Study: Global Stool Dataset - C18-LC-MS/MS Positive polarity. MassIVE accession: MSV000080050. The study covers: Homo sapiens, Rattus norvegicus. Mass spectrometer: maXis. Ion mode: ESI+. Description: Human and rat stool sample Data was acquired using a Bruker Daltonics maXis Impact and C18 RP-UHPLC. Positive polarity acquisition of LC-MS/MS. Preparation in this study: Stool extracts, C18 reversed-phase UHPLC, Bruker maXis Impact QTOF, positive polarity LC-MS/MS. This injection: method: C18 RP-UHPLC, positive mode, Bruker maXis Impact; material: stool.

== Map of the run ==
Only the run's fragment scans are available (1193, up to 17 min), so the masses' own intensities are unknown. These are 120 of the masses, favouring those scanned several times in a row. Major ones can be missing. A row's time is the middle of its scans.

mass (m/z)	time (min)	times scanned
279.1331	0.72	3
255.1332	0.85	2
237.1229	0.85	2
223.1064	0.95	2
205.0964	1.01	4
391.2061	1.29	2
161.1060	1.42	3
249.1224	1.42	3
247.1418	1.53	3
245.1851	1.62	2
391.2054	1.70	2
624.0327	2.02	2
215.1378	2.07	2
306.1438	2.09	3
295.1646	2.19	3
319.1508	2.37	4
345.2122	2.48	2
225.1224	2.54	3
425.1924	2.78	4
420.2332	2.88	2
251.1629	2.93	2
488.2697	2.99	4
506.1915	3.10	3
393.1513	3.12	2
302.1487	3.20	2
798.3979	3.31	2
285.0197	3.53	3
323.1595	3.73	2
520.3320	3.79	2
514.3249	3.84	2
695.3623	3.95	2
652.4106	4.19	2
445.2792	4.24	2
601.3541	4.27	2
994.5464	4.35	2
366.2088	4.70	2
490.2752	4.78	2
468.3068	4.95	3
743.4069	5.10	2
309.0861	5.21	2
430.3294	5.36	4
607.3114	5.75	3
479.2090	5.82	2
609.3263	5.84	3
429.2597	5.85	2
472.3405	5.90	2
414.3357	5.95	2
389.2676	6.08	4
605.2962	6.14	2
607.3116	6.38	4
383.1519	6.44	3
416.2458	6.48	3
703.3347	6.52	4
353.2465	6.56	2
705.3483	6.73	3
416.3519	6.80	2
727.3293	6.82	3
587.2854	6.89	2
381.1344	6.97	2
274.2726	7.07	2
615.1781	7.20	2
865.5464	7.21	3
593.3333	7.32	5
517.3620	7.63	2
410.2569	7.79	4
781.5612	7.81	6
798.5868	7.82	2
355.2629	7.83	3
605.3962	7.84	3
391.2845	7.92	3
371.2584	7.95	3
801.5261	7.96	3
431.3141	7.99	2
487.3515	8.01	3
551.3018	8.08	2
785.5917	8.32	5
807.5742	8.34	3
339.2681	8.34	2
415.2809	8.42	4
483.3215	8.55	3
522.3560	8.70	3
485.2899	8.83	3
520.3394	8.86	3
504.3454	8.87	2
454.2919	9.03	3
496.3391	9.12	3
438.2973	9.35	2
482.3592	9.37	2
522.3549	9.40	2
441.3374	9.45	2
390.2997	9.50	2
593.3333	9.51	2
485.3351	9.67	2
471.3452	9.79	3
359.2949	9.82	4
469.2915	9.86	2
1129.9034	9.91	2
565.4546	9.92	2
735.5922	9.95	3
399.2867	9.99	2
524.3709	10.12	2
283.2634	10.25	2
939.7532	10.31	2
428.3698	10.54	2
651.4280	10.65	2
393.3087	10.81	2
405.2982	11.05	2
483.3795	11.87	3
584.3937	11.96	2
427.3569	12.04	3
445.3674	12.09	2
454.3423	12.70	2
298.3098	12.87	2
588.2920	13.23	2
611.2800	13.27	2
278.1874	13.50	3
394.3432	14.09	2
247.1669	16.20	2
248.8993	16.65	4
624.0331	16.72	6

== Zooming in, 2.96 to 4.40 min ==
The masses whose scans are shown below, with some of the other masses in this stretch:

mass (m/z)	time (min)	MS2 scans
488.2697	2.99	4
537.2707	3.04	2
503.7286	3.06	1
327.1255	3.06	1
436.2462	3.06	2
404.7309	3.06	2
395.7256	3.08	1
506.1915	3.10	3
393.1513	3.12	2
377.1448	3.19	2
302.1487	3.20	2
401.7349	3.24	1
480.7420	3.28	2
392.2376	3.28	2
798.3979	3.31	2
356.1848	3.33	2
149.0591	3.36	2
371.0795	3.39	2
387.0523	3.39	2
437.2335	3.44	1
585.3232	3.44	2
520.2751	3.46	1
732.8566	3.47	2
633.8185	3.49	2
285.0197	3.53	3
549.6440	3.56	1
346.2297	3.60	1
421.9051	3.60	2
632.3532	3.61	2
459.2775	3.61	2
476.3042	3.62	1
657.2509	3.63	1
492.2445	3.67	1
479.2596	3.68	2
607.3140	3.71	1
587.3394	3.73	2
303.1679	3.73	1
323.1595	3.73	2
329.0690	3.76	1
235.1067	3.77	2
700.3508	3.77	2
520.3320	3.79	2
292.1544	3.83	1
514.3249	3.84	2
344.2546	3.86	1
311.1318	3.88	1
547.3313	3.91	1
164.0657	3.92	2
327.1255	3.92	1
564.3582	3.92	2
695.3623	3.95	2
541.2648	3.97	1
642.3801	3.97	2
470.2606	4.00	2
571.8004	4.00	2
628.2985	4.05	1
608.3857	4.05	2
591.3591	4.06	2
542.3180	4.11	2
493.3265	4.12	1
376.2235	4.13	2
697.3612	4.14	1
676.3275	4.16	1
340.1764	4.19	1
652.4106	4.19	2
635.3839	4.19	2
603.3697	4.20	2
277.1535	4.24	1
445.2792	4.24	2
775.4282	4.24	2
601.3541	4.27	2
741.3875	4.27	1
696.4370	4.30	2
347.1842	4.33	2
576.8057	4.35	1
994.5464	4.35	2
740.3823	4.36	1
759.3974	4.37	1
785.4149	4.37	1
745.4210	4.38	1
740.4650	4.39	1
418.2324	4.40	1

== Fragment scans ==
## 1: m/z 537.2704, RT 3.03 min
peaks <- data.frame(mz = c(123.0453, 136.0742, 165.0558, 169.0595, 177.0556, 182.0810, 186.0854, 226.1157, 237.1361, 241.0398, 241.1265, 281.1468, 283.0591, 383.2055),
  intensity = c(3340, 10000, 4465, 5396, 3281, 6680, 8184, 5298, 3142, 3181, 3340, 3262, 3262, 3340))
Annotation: Fragments with one fitting formula: 169.0595 C7H9N2O3+.

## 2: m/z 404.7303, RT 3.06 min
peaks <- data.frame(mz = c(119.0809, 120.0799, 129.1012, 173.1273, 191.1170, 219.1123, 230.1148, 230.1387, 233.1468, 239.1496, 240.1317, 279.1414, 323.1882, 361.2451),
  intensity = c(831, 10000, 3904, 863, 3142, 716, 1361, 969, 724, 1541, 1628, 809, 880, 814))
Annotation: Fragments with one fitting formula: 120.0799 C8H10N+, 119.0809 C4H11N2O2+.

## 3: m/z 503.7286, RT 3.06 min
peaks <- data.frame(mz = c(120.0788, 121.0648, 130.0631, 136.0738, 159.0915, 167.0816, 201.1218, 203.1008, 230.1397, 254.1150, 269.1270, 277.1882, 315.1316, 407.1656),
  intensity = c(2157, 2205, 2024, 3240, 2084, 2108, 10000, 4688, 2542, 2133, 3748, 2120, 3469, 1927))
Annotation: Fragments with one fitting formula: 121.0648 C8H9O+.

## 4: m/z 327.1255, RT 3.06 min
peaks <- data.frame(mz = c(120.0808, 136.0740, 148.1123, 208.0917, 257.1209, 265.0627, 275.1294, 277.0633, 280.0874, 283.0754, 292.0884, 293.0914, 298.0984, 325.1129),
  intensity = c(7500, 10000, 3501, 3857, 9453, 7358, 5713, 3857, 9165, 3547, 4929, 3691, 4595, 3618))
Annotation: Best ion formula, uncertain: C19H20ClN2O+.

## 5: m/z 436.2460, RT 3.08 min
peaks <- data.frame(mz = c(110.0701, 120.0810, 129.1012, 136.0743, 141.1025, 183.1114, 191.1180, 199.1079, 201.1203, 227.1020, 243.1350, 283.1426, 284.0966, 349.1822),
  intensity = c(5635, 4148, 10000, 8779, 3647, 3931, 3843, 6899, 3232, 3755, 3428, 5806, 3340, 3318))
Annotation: Fragments with one fitting formula: 120.0810 C8H10N+, 110.0701 C5H8N3+.

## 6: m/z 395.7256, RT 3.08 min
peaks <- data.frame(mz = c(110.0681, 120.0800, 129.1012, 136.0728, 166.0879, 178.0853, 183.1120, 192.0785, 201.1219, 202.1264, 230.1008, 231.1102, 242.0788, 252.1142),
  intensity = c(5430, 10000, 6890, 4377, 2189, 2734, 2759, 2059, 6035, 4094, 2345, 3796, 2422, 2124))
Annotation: Fragments with one fitting formula: 120.0800 C8H10N+.

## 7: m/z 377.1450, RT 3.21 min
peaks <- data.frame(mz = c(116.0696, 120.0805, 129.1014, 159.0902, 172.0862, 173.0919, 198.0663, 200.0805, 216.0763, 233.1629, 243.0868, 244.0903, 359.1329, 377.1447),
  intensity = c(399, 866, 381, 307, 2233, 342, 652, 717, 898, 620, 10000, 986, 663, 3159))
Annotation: Best structure, with high confidence: Riboflavin, Cc1cc2nc3c(=O)[nH]c(=O)nc-3n(CC(O)C(O)C(O)CO)c2cc1C (C17H20N4O6, [M+H]+). Class: Pteridines and derivatives.
Ranked candidates for C17H20N4O6 [M+H]+:
- Riboflavin, Cc1cc2nc3c(=O)[nH]c(=O)nc-3n(CC(O)C(O)C(O)CO)c2cc1C, p=91%
- not listed, p=9%
Assigned peaks:
- m/z 120.0805 C8H10N+
- m/z 172.0862 C10H10N3+
- m/z 200.0805 C11H10N3O+
- m/z 216.0763 C11H10N3O2+
- m/z 233.1629 C14H21N2O+
- m/z 243.0868 C12H11N4O2+ (*n1c2nc(=O)[nH]c(=O)c-2nc2cc(C)c(C)cc21)
- m/z 359.1329 C17H19N4O5+ (H2O lost)
- m/z 377.1447 C17H21N4O6+ precursor

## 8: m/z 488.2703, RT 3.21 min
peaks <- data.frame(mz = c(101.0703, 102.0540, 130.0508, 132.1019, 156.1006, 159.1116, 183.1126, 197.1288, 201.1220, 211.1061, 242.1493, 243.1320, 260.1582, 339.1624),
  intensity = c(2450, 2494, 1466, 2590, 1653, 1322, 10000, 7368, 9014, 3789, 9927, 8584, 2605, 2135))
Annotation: Ion C21H38N5O8+, likely [M+H]+ of C21H37N5O8; structure open.
Assigned peaks:
- m/z 101.0703 C4H9N2O+
- m/z 102.0540 C4H8NO2+
- m/z 132.1019 C6H14NO2+
- m/z 156.1006 C8H14NO2+
- m/z 159.1116 C7H15N2O2+
- m/z 183.1126 C9H15N2O2+
- m/z 201.1220 C9H17N2O3+
- m/z 211.1061 C10H15N2O3+
- m/z 242.1493 C11H20N3O3+
- m/z 243.1320 C11H19N2O4+
- m/z 260.1582 C11H22N3O4+

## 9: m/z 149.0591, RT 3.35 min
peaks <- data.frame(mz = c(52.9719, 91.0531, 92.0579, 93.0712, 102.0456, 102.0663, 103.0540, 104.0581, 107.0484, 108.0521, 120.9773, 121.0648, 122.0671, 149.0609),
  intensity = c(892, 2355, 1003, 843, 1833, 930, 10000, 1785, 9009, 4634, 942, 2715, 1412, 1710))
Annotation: The ion is C9H9O2+.
Assigned peaks:
- m/z 91.0531 C7H7+ (C2H2O2 lost)
- m/z 102.0456 C8H6+•
- m/z 103.0540 C8H7+ (CH2O2 lost)
- m/z 107.0484 C7H7O+ (C2H2O lost)
- m/z 121.0648 C8H9O+ (CO lost)

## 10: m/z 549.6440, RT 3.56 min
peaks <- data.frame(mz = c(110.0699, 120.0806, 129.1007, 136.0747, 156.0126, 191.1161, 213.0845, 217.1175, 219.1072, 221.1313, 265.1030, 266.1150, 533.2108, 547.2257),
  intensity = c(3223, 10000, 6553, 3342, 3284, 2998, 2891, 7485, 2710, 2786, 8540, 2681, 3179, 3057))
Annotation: Fragments with one fitting formula: 120.0806 C8H10N+, 110.0699 C5H8N3+.

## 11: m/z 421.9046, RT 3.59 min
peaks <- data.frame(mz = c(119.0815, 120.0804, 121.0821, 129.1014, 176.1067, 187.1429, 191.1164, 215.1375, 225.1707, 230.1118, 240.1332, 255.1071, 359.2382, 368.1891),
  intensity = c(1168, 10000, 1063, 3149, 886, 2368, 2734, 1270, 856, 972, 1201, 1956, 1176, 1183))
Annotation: Fragments with one fitting formula: 120.0804 C8H10N+.

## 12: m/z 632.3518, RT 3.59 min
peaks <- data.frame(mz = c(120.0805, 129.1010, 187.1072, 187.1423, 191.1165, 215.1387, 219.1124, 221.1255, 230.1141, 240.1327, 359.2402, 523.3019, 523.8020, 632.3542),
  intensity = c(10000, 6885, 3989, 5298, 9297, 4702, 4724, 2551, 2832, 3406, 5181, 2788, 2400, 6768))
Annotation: Fragments with one fitting formula: 120.0805 C8H10N+.

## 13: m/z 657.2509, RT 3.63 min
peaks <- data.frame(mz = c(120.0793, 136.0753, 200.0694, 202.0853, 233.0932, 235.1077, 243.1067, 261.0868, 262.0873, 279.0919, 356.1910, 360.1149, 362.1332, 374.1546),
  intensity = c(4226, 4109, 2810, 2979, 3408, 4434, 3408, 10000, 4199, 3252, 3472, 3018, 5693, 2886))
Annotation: Fragments with one fitting formula: 136.0753 C8H10NO+, 120.0793 C8H10N+.

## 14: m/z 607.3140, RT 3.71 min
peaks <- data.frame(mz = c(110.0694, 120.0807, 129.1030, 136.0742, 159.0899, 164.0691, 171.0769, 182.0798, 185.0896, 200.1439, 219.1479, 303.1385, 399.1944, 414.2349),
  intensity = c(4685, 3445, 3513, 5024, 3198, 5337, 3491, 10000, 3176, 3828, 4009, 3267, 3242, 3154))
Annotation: Fragments with one fitting formula: 159.0899 C10H11N2+, 120.0807 C8H10N+.

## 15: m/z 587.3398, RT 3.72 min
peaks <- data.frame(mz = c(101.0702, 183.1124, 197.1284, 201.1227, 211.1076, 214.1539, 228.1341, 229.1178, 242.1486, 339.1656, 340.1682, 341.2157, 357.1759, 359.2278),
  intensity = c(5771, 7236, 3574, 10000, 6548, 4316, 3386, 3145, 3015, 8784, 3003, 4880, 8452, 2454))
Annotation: Ion C26H47N6O9+, likely [M+H]+ of C26H46N6O9; structure open. Class: Carboxylic acids and derivatives.
Assigned peaks:
- m/z 101.0702 C4H9N2O+
- m/z 183.1124 C9H15N2O2+
- m/z 197.1284 C10H17N2O2+
- m/z 201.1227 C9H17N2O3+
- m/z 211.1076 C10H15N2O3+
- m/z 214.1539 C10H20N3O2+
- m/z 242.1486 C11H20N3O3+
- m/z 339.1656 C15H23N4O5+
- m/z 357.1759 C15H25N4O6+
- m/z 359.2278 C16H31N4O5+

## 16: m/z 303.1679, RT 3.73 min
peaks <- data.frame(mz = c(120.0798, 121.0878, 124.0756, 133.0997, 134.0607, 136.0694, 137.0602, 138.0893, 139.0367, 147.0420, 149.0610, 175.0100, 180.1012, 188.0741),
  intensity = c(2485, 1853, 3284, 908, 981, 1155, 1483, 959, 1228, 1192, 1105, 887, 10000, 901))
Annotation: Best ion formula, uncertain: C15H24N2NaO3+.
Assigned peaks:
- m/z 120.0798 C8H10N+
- m/z 121.0878 C8H11N+•
- m/z 124.0756 C7H10NO+
- m/z 133.0997 C10H13+
- m/z 139.0367 C5H8NaO3+
- m/z 175.0100 C6H4N2NaO3+
- m/z 180.1012 C10H14NO2+

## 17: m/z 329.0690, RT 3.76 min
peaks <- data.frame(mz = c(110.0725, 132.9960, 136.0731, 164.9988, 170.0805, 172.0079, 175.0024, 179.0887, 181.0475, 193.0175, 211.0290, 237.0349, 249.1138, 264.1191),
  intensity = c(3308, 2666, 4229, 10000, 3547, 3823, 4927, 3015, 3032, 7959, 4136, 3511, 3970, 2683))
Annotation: Unknown.

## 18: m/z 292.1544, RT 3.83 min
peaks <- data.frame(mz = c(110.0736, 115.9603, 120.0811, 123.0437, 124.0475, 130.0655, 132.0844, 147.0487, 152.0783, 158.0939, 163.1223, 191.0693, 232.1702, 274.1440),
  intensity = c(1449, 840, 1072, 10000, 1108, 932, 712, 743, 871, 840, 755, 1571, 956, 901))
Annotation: Best ion formula, uncertain: C16H22NO4+.
Assigned peaks:
- m/z 120.0811 C8H10N+
- m/z 123.0437 C7H7O2+
- m/z 191.0693 C11H11O3+

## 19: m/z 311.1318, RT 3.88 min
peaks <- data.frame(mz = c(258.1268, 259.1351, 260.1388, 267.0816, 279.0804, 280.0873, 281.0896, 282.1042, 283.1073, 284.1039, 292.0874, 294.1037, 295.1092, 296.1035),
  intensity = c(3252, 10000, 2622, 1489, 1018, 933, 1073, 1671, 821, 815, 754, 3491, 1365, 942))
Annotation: [M+H]+ of C19H19ClN2, probably Desloratadine, Clc1ccc2c(c1)CCc1cccnc1C2=C1CCNCC1. Class: Benzazepines.
Ranked candidates for C19H19ClN2 [M+H]+:
- Desloratadine, Clc1ccc2c(c1)CCc1cccnc1C2=C1CCNCC1, p=81%
- Clc1ccc2c(c1)CCc1ccncc1C2=C1CCNCC1, p=4%
- not listed, p=15%
Assigned peaks:
- m/z 259.1351 C19H17N+•
- m/z 279.0804 C18H14ClN+•
- m/z 280.0873 C18H15ClN+ (CH5N lost)
- m/z 282.1042 C18H17ClN+ (CH3N lost)
- m/z 294.1037 C19H17ClN+ (NH3 lost)

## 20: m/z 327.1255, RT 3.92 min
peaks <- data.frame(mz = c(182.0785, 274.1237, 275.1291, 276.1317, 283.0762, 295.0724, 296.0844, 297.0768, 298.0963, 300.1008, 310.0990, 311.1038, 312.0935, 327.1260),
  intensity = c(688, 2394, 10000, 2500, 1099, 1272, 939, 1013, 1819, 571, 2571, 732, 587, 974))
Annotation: Ion C19H20ClN2O+, likely [M+H]+ of C19H19ClN2O; structure open.

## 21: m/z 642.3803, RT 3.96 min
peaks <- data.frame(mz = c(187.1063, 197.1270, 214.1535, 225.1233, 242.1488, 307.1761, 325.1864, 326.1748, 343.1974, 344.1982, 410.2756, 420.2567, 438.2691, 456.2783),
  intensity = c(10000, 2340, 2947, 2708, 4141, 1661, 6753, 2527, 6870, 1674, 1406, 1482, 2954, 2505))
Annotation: Ion C29H52N7O9+, likely [M+H]+ of C29H51N7O9; structure open.
Assigned peaks:
- m/z 187.1063 C8H15N2O3+
- m/z 197.1270 C10H17N2O2+
- m/z 214.1535 C10H20N3O2+
- m/z 225.1233 C11H17N2O3+
- m/z 242.1488 C11H20N3O3+
- m/z 325.1864 C15H25N4O4+
- m/z 456.2783 C21H38N5O6+

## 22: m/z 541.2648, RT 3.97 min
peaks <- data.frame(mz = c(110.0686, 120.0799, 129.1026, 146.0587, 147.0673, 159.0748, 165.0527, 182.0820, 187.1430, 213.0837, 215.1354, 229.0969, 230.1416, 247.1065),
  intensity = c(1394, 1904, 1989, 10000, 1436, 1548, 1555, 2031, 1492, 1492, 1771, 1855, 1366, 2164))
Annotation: Fragments with one fitting formula: 159.0748 C6H11N2O3+, 120.0799 C8H10N+.

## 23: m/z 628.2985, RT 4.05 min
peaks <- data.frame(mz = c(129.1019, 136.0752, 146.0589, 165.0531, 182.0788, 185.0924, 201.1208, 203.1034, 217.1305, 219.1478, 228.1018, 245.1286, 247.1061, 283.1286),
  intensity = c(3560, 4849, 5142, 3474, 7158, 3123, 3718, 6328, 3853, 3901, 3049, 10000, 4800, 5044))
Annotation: Fragments with one fitting formula: 136.0752 C8H10NO+, 129.1019 C6H13N2O+.

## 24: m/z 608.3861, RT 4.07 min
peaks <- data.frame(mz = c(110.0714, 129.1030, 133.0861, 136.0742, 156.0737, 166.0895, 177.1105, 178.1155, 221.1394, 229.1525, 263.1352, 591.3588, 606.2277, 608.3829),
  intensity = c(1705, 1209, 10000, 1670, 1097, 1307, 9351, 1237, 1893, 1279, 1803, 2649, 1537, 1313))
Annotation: Best structure, with high confidence: HO-PEG13-OH, OCCOCCOCCOCCOCCOCCOCCOCCOCCOCCOCCOCCOCCO (C26H54O14, [M+NH4]+). Class: Organooxygen compounds.
Ranked candidates for C26H54O14 [M+NH4]+:
- HO-PEG13-OH, OCCOCCOCCOCCOCCOCCOCCOCCOCCOCCOCCOCCOCCO, p=100%
- not listed, p=0%
Assigned peaks:
- m/z 133.0861 C6H13O3+ (*CCOCCOCCO)
- m/z 177.1105 C8H17O4+ (*CCOCCOCCOCCO)
- m/z 221.1394 C13H19NO2+•
- m/z 591.3588 C26H55O14+ (NH3 lost)
- m/z 608.3829 C26H58NO14+ precursor

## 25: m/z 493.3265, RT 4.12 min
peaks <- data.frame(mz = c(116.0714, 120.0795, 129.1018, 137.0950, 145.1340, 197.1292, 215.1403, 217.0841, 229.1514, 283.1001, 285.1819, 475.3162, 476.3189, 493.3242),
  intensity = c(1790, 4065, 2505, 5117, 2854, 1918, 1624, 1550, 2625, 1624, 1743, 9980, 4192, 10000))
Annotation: Fragments with one fitting formula: 129.1018 C6H13N2O+, 120.0795 C8H10N+.

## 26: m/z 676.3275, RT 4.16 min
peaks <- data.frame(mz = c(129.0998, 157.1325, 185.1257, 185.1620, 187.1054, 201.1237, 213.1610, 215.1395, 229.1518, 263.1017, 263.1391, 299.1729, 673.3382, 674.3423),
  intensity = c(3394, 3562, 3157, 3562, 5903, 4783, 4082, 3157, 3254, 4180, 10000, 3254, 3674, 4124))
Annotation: Ion C31H46N7O10+, likely [M+H]+ of C31H45N7O10; structure open. A better scan would help confirm this.
Assigned peaks:
- m/z 157.1325 C8H17N2O+
- m/z 215.1395 C13H17N3+•
- m/z 263.1391 C14H19N2O3+
- m/z 299.1729 C18H23N2O2+

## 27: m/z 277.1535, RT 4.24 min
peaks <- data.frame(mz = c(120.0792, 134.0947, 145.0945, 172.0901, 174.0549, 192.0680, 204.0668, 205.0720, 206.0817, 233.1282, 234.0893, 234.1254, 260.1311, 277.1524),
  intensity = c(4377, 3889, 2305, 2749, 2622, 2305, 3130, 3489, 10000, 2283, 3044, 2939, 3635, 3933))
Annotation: No confident match or formula.

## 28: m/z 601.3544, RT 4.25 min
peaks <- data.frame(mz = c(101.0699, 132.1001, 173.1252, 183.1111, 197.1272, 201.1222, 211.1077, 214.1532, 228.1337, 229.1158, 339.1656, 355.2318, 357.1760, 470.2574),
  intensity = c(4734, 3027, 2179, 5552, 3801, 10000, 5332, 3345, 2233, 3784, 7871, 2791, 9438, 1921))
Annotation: Ion C27H49N6O9+, likely [M+H]+ of C27H48N6O9; structure open. Class: Carboxylic acids and derivatives.
Assigned peaks:
- m/z 101.0699 C4H9N2O+
- m/z 183.1111 C9H15N2O2+
- m/z 197.1272 C10H17N2O2+
- m/z 201.1222 C9H17N2O3+
- m/z 211.1077 C10H15N2O3+
- m/z 214.1532 C10H20N3O2+
- m/z 228.1337 C10H18N3O3+
- m/z 339.1656 C15H23N4O5+
- m/z 357.1760 C15H25N4O6+
- m/z 470.2574 C21H36N5O7+

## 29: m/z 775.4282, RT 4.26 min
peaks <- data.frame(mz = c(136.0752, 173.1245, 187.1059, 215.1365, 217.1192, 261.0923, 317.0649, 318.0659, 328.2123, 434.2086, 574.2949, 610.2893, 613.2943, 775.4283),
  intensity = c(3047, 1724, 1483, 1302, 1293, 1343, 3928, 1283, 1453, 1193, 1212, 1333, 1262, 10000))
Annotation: Fragments with one fitting formula: 136.0752 C8H10NO+.

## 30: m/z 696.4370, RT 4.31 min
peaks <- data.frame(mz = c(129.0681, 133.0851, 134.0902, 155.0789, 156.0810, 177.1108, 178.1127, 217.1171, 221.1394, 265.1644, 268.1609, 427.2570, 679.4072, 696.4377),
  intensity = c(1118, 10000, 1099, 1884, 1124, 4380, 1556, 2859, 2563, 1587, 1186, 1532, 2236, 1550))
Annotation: Best ion formula, uncertain: C30H66NO16+. Class: Organooxygen compounds.
Assigned peaks:
- m/z 133.0851 C6H13O3+
- m/z 177.1108 C8H17O4+
- m/z 221.1394 C13H19NO2+•
- m/z 265.1644 C12H25O6+
- m/z 679.4072 C30H63O16+ (NH3 lost)
- m/z 696.4377 C30H66NO16+ precursor

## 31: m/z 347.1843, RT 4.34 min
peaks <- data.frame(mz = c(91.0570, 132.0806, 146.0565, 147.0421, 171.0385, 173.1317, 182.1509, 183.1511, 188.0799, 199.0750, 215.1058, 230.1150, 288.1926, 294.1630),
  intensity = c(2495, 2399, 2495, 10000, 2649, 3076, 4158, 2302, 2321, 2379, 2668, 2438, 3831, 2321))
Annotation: Best ion formula, uncertain: C20H27O5+. A better scan would help confirm this. Much of the strong signal is not assigned to this ion.

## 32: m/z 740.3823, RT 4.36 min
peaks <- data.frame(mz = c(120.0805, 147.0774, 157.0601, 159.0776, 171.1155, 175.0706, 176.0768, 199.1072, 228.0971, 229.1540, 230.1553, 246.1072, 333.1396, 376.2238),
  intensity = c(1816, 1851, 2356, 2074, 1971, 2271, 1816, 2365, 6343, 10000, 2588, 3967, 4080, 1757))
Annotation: Fragments with one fitting formula: 171.1155 C13H15+, 157.0601 C6H9N2O3+, 120.0805 C8H10N+.

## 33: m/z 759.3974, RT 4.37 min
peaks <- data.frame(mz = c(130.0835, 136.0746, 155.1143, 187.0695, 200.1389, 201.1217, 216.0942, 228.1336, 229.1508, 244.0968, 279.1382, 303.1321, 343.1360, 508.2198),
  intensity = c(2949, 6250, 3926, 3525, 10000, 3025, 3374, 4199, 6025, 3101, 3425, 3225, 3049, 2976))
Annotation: Best ion formula, uncertain: C31H55N10O12+. The call may need more than this one scan.
Assigned peaks:
- m/z 136.0746 C8H10NO+
- m/z 187.0695 C7H11N2O4+
- m/z 200.1389 C9H18N3O2+
- m/z 201.1217 C9H17N2O3+
- m/z 228.1336 C10H18N3O3+
- m/z 244.0968 C14H14NO3+
- m/z 508.2198 C19H34N5O11+

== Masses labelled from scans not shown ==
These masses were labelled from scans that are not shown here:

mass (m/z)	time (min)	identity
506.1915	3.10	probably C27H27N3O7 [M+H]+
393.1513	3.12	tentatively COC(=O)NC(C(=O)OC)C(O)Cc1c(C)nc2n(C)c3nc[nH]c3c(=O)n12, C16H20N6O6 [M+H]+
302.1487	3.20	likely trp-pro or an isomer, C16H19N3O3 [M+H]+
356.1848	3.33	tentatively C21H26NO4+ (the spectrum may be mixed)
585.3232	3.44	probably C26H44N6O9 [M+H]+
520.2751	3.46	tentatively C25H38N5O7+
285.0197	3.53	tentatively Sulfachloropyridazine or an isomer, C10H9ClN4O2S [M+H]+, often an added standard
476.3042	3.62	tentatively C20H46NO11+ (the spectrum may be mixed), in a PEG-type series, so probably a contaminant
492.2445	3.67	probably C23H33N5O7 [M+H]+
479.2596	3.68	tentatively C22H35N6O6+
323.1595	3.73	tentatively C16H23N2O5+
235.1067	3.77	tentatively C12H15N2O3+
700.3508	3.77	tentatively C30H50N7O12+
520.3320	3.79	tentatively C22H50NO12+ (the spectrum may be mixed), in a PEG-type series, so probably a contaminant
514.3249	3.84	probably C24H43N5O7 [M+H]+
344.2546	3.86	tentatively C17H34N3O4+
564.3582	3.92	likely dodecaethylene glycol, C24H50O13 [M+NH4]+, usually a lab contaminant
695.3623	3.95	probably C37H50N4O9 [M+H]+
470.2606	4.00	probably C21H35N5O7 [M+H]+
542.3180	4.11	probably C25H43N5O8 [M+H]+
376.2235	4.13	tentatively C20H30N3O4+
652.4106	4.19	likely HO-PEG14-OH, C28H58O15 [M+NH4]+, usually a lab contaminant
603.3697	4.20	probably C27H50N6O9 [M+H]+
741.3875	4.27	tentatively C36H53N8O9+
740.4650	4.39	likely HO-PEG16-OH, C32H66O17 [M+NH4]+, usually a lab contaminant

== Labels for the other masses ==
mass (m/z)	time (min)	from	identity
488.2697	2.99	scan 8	probably C21H37N5O8 [M+H]+
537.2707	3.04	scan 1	unknown
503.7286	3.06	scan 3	unknown
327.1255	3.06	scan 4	tentatively C19H20ClN2O+
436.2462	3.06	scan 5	unknown
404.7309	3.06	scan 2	unknown
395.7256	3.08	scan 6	unknown
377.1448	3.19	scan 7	Riboflavin, C17H20N4O6 [M+H]+
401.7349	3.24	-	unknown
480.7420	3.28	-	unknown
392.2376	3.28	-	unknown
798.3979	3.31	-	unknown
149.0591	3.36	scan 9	C9H9O2+
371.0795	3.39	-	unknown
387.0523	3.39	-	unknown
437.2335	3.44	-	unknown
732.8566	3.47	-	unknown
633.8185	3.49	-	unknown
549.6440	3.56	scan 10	unknown
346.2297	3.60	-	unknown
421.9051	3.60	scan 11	unknown
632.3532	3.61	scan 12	unknown
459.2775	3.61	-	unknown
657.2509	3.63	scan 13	unknown
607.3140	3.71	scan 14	unknown
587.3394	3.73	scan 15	probably C26H46N6O9 [M+H]+
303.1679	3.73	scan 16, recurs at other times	tentatively C15H24N2NaO3+ (perhaps background, or a peak's tail)
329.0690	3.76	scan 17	unknown
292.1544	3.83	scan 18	tentatively C16H22NO4+
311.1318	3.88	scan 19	likely Desloratadine, C19H19ClN2 [M+H]+
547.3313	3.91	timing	probably [M+H]+ of the molecule that gives 564.3582 (likely dodecaethylene glycol), usually a lab contaminant
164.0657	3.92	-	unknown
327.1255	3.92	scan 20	probably C19H19ClN2O [M+H]+
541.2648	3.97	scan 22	unknown
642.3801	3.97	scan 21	probably C29H51N7O9 [M+H]+
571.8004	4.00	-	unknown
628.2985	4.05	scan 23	unknown
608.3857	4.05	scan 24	HO-PEG13-OH, C26H54O14 [M+NH4]+, usually a lab contaminant
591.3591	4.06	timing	probably [M+H]+ of the molecule that gives 608.3857 (HO-PEG13-OH), usually a lab contaminant
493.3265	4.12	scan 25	unknown
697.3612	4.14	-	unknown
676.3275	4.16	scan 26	probably C31H45N7O10 [M+H]+
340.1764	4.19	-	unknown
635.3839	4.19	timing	probably [M+H]+ of the molecule that gives 652.4106 (likely HO-PEG14-OH), usually a lab contaminant
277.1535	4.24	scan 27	unknown
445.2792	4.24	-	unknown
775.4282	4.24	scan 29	unknown
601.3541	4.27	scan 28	probably C27H48N6O9 [M+H]+
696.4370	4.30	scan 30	tentatively C30H66NO16+, in a PEG-type series, so probably a contaminant
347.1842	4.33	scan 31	tentatively C20H27O5+ (the spectrum may be mixed)
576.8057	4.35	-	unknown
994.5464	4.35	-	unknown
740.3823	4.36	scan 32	unknown
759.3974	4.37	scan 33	tentatively C31H55N10O12+
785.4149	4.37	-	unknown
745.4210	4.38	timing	probably [M+Na]+ of the molecule that gives 740.4650 (likely HO-PEG16-OH), usually a lab contaminant
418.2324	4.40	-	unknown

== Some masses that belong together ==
- At 3.92 min, 2 masses probably come from one molecule, likely dodecaethylene glycol (C24H50O13), usually a lab contaminant: 564.3582 [M+NH4]+ and 547.3313 [M+H]+.
- At 4.05 min, 2 masses probably come from one molecule, HO-PEG13-OH (C26H54O14), usually a lab contaminant: 608.3857 [M+NH4]+ and 591.3591 [M+H]+.
- At 4.19 min, 2 masses probably come from one molecule, likely HO-PEG14-OH (C28H58O15), usually a lab contaminant: 652.4106 [M+NH4]+ and 635.3839 [M+H]+.
- At 4.39 min, 2 masses probably come from one molecule, likely HO-PEG16-OH (C32H66O17), usually a lab contaminant: 740.4650 [M+NH4]+ and 745.4210 [M+Na]+.